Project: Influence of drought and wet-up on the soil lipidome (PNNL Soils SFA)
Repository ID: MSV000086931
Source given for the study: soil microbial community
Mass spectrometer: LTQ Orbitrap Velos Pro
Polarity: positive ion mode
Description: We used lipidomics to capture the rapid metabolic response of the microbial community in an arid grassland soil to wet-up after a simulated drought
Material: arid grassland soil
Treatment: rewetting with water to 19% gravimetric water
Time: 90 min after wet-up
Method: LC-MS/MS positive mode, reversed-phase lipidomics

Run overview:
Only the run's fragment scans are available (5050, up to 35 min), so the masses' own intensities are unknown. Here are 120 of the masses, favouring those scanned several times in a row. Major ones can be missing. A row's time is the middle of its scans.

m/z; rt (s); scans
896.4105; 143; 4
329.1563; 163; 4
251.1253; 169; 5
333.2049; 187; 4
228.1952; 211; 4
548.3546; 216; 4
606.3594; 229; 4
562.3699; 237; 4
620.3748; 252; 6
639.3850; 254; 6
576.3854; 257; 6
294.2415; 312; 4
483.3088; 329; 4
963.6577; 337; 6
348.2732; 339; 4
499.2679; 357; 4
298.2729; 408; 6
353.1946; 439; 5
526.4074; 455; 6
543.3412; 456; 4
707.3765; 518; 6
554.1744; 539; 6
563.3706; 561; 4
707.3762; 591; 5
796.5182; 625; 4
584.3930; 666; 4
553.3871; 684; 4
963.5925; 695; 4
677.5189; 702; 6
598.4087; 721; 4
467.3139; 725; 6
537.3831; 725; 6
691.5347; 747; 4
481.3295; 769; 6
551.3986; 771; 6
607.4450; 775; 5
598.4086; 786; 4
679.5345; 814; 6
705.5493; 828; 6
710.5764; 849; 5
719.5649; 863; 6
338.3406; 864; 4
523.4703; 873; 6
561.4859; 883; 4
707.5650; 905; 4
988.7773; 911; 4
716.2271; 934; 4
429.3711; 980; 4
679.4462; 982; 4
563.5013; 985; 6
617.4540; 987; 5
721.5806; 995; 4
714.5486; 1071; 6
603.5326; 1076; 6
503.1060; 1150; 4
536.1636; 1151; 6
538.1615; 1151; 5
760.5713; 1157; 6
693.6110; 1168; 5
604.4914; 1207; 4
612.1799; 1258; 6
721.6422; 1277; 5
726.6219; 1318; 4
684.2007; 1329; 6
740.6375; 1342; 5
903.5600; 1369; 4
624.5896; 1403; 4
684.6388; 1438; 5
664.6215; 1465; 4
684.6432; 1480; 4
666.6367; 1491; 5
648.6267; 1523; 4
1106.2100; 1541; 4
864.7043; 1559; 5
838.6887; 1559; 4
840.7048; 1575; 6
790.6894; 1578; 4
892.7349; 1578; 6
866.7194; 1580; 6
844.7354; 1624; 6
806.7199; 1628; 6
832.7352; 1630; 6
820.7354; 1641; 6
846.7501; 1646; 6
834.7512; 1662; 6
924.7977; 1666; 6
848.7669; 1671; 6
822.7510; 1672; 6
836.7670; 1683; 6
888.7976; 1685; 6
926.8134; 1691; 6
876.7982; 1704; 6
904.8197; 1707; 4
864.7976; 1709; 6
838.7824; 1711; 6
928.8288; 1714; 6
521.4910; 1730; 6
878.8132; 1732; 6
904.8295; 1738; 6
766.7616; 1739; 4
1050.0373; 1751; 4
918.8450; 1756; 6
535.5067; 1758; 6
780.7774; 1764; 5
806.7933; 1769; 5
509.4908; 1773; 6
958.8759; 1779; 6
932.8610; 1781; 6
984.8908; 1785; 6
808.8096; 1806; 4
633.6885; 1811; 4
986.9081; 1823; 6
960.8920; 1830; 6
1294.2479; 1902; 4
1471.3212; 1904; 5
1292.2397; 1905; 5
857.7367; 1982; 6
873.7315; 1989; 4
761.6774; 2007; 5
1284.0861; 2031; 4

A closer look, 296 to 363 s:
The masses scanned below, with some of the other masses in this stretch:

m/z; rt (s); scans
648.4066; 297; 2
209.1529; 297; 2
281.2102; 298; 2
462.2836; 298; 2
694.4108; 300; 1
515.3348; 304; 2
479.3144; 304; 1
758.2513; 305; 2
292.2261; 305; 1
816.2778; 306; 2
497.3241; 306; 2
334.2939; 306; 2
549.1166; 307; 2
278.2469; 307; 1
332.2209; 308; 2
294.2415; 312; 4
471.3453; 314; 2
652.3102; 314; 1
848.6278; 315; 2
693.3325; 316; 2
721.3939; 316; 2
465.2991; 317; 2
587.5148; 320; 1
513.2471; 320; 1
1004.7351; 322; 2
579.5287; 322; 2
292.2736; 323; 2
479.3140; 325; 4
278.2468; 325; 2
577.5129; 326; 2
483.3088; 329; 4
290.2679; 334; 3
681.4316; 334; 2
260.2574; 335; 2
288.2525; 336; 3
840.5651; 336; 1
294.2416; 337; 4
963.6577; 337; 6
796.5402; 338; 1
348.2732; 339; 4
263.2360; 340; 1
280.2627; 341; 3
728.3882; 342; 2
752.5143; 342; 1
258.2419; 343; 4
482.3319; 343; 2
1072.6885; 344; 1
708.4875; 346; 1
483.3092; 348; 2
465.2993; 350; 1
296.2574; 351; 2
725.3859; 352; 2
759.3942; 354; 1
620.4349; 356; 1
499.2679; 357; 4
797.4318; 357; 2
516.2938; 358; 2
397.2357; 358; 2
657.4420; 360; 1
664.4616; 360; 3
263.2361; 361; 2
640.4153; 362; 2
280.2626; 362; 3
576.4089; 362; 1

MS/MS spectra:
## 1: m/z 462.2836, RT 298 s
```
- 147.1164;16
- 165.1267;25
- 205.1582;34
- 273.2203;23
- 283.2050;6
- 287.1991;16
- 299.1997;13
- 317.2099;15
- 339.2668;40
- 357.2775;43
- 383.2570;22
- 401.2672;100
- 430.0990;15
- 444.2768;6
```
Ion formula probably C26H40NO6+.
Peak assignments:
- 147.1164 = C11H15+
- 165.1267 = C11H17O+
- 205.1582 = C14H21O+
- 273.2203 = C19H29O+
- 283.2050 = C20H27O+
- 287.1991 = C19H27O2+
- 299.1997 = C20H27O2+
- 317.2099 = C20H29O3+
- 339.2668 = C24H35O+
- 357.2775 = C24H37O2+
- 383.2570 = C25H35O3+
- 401.2672 = C25H37O4+

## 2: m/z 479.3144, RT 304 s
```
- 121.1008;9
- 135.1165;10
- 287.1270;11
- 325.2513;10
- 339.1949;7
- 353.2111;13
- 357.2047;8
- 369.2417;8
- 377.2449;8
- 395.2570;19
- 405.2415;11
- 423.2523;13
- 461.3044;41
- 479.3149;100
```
Ion formula C31H43O4+; adduct and structure open. Another ion of the same compound would help confirm this.
Peak assignments:
- 121.1008 = C9H13+
- 135.1165 = C10H15+
- 287.1270 = C17H19O4+
- 325.2513 = C23H33O+
- 339.1949 = C22H27O3+
- 353.2111 = C23H29O3+
- 357.2047 = C22H29O4+
- 369.2417 = C24H33O3+
- 377.2449 = C26H33O2+
- 395.2570 = C26H35O3+
- 405.2415 = C27H33O3+
- 423.2523 = C27H35O4+
- 461.3044 = C31H41O3+
- 479.3149 = C31H43O4+ precursor

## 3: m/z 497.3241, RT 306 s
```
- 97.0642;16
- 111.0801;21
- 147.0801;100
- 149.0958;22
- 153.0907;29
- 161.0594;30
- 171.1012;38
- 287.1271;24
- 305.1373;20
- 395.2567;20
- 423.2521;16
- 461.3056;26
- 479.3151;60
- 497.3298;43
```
Ion formula C31H45O5+; adduct and structure open.
Peak assignments:
- 97.0642 = C6H9O+
- 111.0801 = C7H11O+
- 147.0801 = C10H11O+
- 149.0958 = C10H13O+
- 153.0907 = C9H13O2+
- 161.0594 = C10H9O2+
- 171.1012 = C9H15O3+
- 287.1271 = C17H19O4+
- 305.1373 = C17H21O5+
- 395.2567 = C26H35O3+
- 423.2521 = C27H35O4+
- 479.3151 = C31H43O4+
- 497.3298 = C31H45O5+ precursor

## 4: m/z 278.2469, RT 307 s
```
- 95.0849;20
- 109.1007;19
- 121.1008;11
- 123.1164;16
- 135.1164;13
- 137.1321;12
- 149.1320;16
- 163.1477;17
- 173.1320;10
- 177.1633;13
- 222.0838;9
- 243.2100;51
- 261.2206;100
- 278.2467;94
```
Ion formula C18H32NO+; adduct and structure open.
Peak assignments:
- 95.0849 = C7H11+
- 109.1007 = C8H13+
- 121.1008 = C9H13+
- 123.1164 = C9H15+
- 135.1164 = C10H15+
- 137.1321 = C10H17+
- 149.1320 = C11H17+
- 163.1477 = C12H19+
- 177.1633 = C13H21+
- 243.2100 = C18H27+
- 261.2206 = C18H29O+
- 278.2467 = C18H32NO+ precursor

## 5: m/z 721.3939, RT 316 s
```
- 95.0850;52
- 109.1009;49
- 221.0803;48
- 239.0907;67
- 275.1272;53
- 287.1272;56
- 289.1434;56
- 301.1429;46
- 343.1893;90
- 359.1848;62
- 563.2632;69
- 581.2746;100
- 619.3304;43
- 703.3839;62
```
Precursor loses H2O to 703.3839. Candidate ion formulas, none certain: C42H57O10+ 0.59. Top candidate: [M+H]+ of C42H56O10. If C42H57O10+: assigned ions: 703.3839 C42H55O9+, 581.2746 C33H41O9+, 563.2632 C33H39O8+, 359.1848 C21H27O5+, 343.1893 C21H27O4+, 301.1429 C18H21O4+, 289.1434 C17H21O4+, 287.1272 C17H19O4+, 275.1272 C16H19O4+, 239.0907 C12H15O5+, 221.0803 C12H13O4+, 109.1009 C8H13+, 95.0850 C7H11+. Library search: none.

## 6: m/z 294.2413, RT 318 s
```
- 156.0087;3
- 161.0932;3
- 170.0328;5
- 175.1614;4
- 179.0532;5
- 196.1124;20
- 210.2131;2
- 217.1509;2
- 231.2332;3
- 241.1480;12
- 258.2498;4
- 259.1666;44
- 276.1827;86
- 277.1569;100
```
Ion formula C18H32NO2+; adduct and structure open. A better scan would help confirm this. Much of the strong signal is not assigned to this ion.

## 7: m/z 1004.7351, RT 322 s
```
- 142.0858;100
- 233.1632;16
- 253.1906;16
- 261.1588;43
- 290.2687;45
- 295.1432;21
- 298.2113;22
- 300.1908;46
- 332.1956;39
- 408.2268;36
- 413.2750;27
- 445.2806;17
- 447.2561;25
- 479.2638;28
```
Fragments with one fitting formula: 142.0858 C7H12NO2+. Formula: undetermined. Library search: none.

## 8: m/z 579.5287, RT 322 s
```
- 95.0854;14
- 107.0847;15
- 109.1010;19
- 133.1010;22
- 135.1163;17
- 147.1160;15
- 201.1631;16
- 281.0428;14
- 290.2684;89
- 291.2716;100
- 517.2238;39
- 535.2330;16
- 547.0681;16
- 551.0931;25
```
The ion at 290.2684 would be the monomer if this is a proton-bound dimer. Fragments with one fitting formula: 147.1160 C11H15+, 135.1163 C10H15+, 133.1010 C10H13+, 109.1010 C8H13+, 107.0847 C8H11+, 95.0854 C7H11+. Formula: undetermined. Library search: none.

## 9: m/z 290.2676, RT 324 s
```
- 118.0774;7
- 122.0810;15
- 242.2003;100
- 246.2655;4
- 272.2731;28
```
Ion formula probably C16H36NO3+. A better scan would help confirm this. Much of the strong signal is not assigned to this ion.

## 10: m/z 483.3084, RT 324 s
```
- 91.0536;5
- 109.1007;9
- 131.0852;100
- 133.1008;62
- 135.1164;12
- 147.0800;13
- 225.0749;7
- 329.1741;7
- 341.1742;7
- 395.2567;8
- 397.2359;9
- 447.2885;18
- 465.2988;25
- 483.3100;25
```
Ion formula C30H43O5+; adduct and structure open.
Peak assignments:
- 91.0536 = C7H7+
- 109.1007 = C8H13+
- 131.0852 = C10H11+
- 133.1008 = C10H13+
- 135.1164 = C10H15+
- 147.0800 = C10H11O+
- 225.0749 = C11H13O5+
- 329.1741 = C20H25O4+
- 341.1742 = C21H25O4+
- 395.2567 = C26H35O3+
- 397.2359 = C25H33O4+
- 447.2885 = C30H39O3+
- 465.2988 = C30H41O4+
- 483.3100 = C30H43O5+ precursor

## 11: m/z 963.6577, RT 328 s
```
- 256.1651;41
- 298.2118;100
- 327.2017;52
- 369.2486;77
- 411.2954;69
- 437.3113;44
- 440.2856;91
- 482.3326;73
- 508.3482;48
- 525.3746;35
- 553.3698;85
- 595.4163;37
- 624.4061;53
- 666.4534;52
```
C48H87N10O10+; most likely C24H43N5O5 as [2M+H]+. No structure assigned. Another ion of the same compound would help confirm this.
Peak assignments:
- 256.1651 = C12H22N3O3+
- 298.2118 = C15H28N3O3+

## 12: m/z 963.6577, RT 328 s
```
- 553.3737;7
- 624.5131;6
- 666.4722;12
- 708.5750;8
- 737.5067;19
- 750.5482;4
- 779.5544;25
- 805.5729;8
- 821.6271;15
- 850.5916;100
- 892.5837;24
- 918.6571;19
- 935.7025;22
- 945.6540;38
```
Ion formula probably C48H87N10O10+. Another ion of the same compound would help confirm this.
Peak assignments:
- 805.5729 = C38H77N8O10+
- 850.5916 = C46H76N9O6+
- 892.5837 = C44H78N9O10+
- 918.6571 = C47H86N10O8+•

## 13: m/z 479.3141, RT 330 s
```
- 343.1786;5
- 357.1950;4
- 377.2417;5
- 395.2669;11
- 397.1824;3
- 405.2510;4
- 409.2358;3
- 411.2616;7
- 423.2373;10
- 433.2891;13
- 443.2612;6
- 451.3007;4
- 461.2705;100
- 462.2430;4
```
Ion formula probably C31H43O4+. Another ion of the same compound would help confirm this. Much of the strong signal is not assigned to this ion.

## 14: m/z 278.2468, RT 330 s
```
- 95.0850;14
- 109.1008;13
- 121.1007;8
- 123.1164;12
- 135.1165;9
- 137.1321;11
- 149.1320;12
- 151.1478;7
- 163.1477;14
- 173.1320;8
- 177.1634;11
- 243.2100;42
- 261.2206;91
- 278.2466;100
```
Ion formula C18H32NO+; adduct and structure open.
Peak assignments:
- 95.0850 = C7H11+
- 109.1008 = C8H13+
- 121.1007 = C9H13+
- 123.1164 = C9H15+
- 135.1165 = C10H15+
- 137.1321 = C10H17+
- 149.1320 = C11H17+
- 151.1478 = C11H19+
- 163.1477 = C12H19+
- 177.1634 = C13H21+
- 243.2100 = C18H27+
- 261.2206 = C18H29O+
- 278.2466 = C18H32NO+ precursor

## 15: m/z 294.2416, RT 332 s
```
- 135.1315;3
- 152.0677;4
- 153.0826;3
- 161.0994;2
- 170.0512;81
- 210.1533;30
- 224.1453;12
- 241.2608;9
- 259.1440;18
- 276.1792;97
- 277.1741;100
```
Ion formula probably C18H32NO2+. A better scan would help confirm this. Much of the strong signal is not assigned to this ion.

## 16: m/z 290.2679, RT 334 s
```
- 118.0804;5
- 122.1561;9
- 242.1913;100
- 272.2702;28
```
Ion formula probably C16H36NO3+. A better scan would help confirm this. Much of the strong signal is not assigned to this ion.

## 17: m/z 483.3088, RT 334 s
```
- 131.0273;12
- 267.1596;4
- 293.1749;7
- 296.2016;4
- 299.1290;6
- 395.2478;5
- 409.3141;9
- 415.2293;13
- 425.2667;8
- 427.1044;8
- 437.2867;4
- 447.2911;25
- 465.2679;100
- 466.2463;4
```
Ion formula C30H43O5+; adduct and structure open. A better scan would help confirm this. Much of the strong signal is not assigned to this ion.

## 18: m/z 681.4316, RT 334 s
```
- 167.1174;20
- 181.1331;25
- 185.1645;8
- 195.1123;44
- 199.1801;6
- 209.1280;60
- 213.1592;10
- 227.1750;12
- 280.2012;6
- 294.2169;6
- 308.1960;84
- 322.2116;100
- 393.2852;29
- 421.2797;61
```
Ion formula probably C37H57N6O6+.
Peak assignments:
- 167.1174 = C9H15N2O+
- 181.1331 = C10H17N2O+
- 185.1645 = C10H21N2O+
- 195.1123 = C10H15N2O2+
- 199.1801 = C11H23N2O+
- 209.1280 = C11H17N2O2+
- 213.1592 = C11H21N2O2+
- 227.1750 = C12H23N2O2+
- 280.2012 = C15H26N3O2+
- 294.2169 = C16H28N3O2+
- 308.1960 = C16H26N3O3+
- 322.2116 = C17H28N3O3+
- 393.2852 = C21H37N4O3+
- 421.2797 = C22H37N4O4+

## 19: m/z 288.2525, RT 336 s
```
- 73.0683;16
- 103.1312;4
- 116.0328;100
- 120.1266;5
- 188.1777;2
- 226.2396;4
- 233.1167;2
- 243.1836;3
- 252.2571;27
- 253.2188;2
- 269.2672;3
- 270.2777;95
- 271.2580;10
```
Ion formula probably C16H34NO3+. Much of the strong signal is not assigned to this ion.

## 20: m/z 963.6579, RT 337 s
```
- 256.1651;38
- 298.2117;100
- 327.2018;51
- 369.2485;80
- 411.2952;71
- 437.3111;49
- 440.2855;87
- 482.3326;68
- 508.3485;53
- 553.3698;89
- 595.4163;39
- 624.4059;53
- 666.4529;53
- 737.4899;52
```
C48H87N10O10+; most likely C24H43N5O5 as [2M+H]+. No structure assigned. Another ion of the same compound would help confirm this.
Peak assignments:
- 256.1651 = C12H22N3O3+
- 298.2117 = C15H28N3O3+

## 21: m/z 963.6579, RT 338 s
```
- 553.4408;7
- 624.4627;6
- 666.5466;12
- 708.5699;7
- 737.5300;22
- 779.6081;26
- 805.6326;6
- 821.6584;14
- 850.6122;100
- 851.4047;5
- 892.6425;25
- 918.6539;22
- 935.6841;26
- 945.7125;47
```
C48H87N10O10+; most likely C24H43N5O5 as [2M+H]+. No structure assigned. Class: Carboxylic acids and derivatives. Another ion of the same compound would help confirm this.
Peak assignments:
- 892.6425 = C47H86N7O9+

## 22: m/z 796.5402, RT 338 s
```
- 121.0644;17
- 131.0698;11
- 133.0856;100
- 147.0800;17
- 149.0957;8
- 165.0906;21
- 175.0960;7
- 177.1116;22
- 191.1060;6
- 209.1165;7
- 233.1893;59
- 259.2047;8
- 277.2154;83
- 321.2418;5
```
C40H78NO14+; most likely C40H74O14 as [M+NH4]+. No structure assigned.
Peak assignments:
- 121.0644 = C8H9O+
- 131.0698 = C6H11O3+
- 133.0856 = C6H13O3+
- 147.0800 = C10H11O+
- 149.0957 = C10H13O+
- 165.0906 = C10H13O2+
- 175.0960 = C8H15O4+
- 177.1116 = C8H17O4+
- 191.1060 = C12H15O2+
- 209.1165 = C12H17O3+
- 233.1893 = C16H25O+
- 259.2047 = C18H27O+
- 277.2154 = C18H29O2+
- 321.2418 = C20H33O3+
Structure candidates for C40H74O14 [M+NH4]+, most likely first:
- Triton X-100.13, CC(C)(C)CC(C)(C)c1ccc(OCCOCCOCCOCCOCCOCCOCCOCCOCCOCCOCCOCCOCCO)cc1: 46%
- CCCCCCCCc1ccc(OCCOCCOCCOCCOCCOCCOCCOCCOCCOCCOCCOCCOCCO)cc1: 13%
- something else: 41%

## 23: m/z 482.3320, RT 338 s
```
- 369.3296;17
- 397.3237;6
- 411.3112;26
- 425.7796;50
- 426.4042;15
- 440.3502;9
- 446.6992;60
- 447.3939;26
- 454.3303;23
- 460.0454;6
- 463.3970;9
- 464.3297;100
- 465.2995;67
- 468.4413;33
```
Ion formula C24H44N5O5+; adduct and structure open. A better scan would help confirm this. Much of the strong signal is not assigned to this ion.

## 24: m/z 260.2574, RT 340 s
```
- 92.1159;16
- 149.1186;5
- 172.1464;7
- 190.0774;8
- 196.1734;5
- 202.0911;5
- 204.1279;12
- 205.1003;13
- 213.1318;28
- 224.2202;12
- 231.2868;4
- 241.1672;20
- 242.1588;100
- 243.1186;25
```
Ion formula probably C15H34NO2+. Much of the strong signal is not assigned to this ion.

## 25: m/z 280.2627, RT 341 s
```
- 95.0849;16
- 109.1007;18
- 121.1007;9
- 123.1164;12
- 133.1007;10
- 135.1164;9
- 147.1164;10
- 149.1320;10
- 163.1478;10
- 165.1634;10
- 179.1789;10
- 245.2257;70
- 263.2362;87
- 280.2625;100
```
Probably FA 18:2 amide, C18H33NO, as [M+H]+.
Peak assignments:
- 95.0849 = C7H11+
- 109.1007 = C8H13+
- 121.1007 = C9H13+
- 123.1164 = C9H15+
- 133.1007 = C10H13+
- 135.1164 = C10H15+
- 147.1164 = C11H15+
- 149.1320 = C11H17+
- 163.1478 = C12H19+
- 165.1634 = C12H21+
- 179.1789 = C13H23+
- 245.2257 = C18H29+
- 263.2362 = C18H31O+
- 280.2625 = C18H34NO+ precursor

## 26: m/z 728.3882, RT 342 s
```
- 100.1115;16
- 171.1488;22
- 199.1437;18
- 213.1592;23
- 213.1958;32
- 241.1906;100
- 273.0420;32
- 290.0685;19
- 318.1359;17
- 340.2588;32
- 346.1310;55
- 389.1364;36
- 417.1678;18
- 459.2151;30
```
Fragments with one fitting formula: 171.1488 C9H19N2O+, 100.1115 C6H14N+. Formula: undetermined. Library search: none.

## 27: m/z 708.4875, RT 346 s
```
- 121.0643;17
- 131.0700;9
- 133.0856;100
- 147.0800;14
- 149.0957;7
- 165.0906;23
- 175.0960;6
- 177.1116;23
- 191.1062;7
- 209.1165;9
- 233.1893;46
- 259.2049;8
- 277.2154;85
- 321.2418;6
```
C36H70NO12+; most likely C36H66O12 as [M+NH4]+. No structure assigned.
Peak assignments:
- 121.0643 = C8H9O+
- 131.0700 = C6H11O3+
- 133.0856 = C6H13O3+
- 147.0800 = C10H11O+
- 149.0957 = C10H13O+
- 165.0906 = C10H13O2+
- 175.0960 = C8H15O4+
- 177.1116 = C8H17O4+
- 191.1062 = C12H15O2+
- 209.1165 = C12H17O3+
- 233.1893 = C16H25O+
- 259.2049 = C18H27O+
- 277.2154 = C18H29O2+
- 321.2418 = C20H33O3+
Structure candidates for C36H66O12 [M+NH4]+, most likely first:
- Octoxynol-11, CC(C)(C)CC(C)(C)c1ccc(OCCOCCOCCOCCOCCOCCOCCOCCOCCOCCOCCO)cc1: 44%
- CCCCCCCCc1ccc(OCCOCCOCCOCCOCCOCCOCCOCCOCCOCCOCCO)cc1: 20%
- something else: 36%

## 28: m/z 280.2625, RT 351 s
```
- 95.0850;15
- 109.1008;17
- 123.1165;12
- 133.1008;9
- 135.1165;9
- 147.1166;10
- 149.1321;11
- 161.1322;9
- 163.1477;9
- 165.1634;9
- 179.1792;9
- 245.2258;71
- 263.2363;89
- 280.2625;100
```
Ion formula C18H34NO+; adduct and structure open.
Peak assignments:
- 95.0850 = C7H11+
- 109.1008 = C8H13+
- 123.1165 = C9H15+
- 133.1008 = C10H13+
- 135.1165 = C10H15+
- 147.1166 = C11H15+
- 149.1321 = C11H17+
- 163.1477 = C12H19+
- 165.1634 = C12H21+
- 179.1792 = C13H23+
- 245.2258 = C18H29+
- 263.2363 = C18H31O+
- 280.2625 = C18H34NO+ precursor

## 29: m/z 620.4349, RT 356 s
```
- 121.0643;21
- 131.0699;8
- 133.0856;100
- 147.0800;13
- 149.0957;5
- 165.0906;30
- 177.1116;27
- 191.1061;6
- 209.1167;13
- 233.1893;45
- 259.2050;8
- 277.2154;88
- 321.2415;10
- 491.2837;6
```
C32H62NO10+; most likely C32H58O10 as [M+NH4]+. No structure assigned.
Peak assignments:
- 121.0643 = C8H9O+
- 131.0699 = C6H11O3+
- 133.0856 = C6H13O3+
- 147.0800 = C10H11O+
- 149.0957 = C10H13O+
- 165.0906 = C10H13O2+
- 177.1116 = C8H17O4+
- 191.1061 = C12H15O2+
- 209.1167 = C12H17O3+
- 233.1893 = C16H25O+
- 259.2050 = C18H27O+
- 277.2154 = C18H29O2+
- 321.2415 = C20H33O3+
- 491.2837 = C24H43O10+
Structure candidates for C32H58O10 [M+NH4]+, most likely first:
- Igepal CA, CC(C)(C)CC(C)(C)c1ccc(OCCOCCOCCOCCOCCOCCOCCOCCOCCO)cc1: 44%
- CCCCCCCCc1ccc(OCCOCCOCCOCCOCCOCCOCCOCCOCCO)cc1: 14%
- something else: 42%

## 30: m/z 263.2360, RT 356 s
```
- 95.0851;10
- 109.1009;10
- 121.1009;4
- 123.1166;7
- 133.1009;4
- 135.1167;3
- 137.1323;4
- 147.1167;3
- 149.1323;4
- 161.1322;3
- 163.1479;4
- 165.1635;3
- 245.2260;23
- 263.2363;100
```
Ion formula C18H31O+; adduct and structure open. Class: Fatty Acyls.
Peak assignments:
- 95.0851 = C7H11+
- 109.1009 = C8H13+
- 121.1009 = C9H13+
- 123.1166 = C9H15+
- 133.1009 = C10H13+
- 135.1167 = C10H15+
- 137.1323 = C10H17+
- 147.1167 = C11H15+
- 149.1323 = C11H17+
- 161.1322 = C12H17+
- 163.1479 = C12H19+
- 165.1635 = C12H21+
- 245.2260 = C18H29+
- 263.2363 = C18H31O+ precursor

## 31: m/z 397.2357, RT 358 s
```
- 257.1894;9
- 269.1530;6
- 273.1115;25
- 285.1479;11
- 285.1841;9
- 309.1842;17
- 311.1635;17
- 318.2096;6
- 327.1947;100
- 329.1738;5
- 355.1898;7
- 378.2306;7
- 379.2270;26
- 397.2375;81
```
Ion formula C25H33O4+; adduct and structure open.
Peak assignments:
- 257.1894 = C18H25O+
- 269.1530 = C18H21O2+
- 273.1115 = C16H17O4+
- 285.1479 = C18H21O3+
- 285.1841 = C19H25O2+
- 309.1842 = C21H25O2+
- 311.1635 = C20H23O3+
- 327.1947 = C21H27O3+
- 329.1738 = C20H25O4+
- 355.1898 = C22H27O4+
- 379.2270 = C25H31O3+
- 397.2375 = C25H33O4+ precursor

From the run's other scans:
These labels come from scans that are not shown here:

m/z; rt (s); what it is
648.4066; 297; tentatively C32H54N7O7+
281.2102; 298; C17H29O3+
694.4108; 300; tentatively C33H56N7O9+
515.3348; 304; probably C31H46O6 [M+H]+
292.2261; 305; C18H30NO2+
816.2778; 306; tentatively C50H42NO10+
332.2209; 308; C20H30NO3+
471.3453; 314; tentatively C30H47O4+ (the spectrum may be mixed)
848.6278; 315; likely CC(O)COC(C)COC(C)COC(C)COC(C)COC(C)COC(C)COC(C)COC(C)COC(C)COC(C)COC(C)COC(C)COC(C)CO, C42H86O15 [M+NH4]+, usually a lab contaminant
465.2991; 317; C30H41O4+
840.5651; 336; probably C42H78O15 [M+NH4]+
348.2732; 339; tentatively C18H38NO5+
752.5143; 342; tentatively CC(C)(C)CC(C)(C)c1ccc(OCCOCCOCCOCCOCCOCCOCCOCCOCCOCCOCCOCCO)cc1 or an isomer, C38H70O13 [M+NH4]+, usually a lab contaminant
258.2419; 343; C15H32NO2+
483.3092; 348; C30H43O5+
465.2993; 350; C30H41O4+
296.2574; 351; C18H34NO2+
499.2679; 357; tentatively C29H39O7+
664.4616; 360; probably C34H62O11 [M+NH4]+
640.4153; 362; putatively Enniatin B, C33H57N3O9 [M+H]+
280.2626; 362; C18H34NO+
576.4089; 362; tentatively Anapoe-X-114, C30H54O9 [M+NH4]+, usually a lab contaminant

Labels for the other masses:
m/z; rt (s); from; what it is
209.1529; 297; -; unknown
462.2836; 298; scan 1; tentatively C26H40NO6+
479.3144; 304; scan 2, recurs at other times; probably C31H43O4+ (perhaps background, or a peak's tail)
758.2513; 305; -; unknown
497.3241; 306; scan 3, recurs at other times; C31H45O5+ (perhaps background, or a peak's tail)
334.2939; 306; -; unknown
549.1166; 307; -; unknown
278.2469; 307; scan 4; C18H32NO+
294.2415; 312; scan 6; probably C18H32NO2+ (the spectrum may be mixed)
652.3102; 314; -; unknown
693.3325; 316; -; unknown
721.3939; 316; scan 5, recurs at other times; unknown (perhaps background, or a peak's tail)
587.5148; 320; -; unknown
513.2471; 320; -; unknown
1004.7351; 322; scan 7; unknown
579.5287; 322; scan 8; unknown
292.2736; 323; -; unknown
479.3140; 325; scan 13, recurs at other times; tentatively C31H43O4+ (the spectrum may be mixed) (perhaps background, or a peak's tail)
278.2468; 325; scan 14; C18H32NO+
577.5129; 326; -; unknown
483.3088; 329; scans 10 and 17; C30H43O5+
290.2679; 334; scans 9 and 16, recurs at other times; tentatively C16H36NO3+ (the spectrum may be mixed) (perhaps background, or a peak's tail)
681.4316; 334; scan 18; tentatively C37H57N6O6+
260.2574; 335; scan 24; tentatively C15H34NO2+ (the spectrum may be mixed)
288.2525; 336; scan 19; tentatively C16H34NO3+ (the spectrum may be mixed)
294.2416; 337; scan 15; tentatively C18H32NO2+ (the spectrum may be mixed)
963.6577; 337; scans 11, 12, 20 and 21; probably C24H43N5O5 [2M+H]+
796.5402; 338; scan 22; probably C40H74O14 [M+NH4]+
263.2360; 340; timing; probably [M+H-NH3]+ of the molecule that gives 280.2627 (likely FA 18:2 amide)
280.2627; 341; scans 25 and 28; likely FA 18:2 amide, C18H33NO [M+H]+
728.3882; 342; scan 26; unknown
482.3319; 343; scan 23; probably C24H44N5O5+ (the spectrum may be mixed)
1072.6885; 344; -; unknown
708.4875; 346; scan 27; probably C36H66O12 [M+NH4]+
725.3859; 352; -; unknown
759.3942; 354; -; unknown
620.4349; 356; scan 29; probably C32H58O10 [M+NH4]+
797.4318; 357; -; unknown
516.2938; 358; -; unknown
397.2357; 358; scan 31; C25H33O4+
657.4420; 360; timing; probably [M+NH4]+ of the molecule that gives 640.4153 (putatively Enniatin B)
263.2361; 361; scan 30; C18H31O+

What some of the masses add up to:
- At 341 s, 2 masses probably come from one molecule, likely FA 18:2 amide (C18H33NO): 280.2627 [M+H]+ and 263.2360 [M+H-NH3]+.
- At 362 s, 2 masses probably come from one molecule, putatively Enniatin B (C33H57N3O9): 640.4153 [M+H]+ and 657.4420 [M+NH4]+.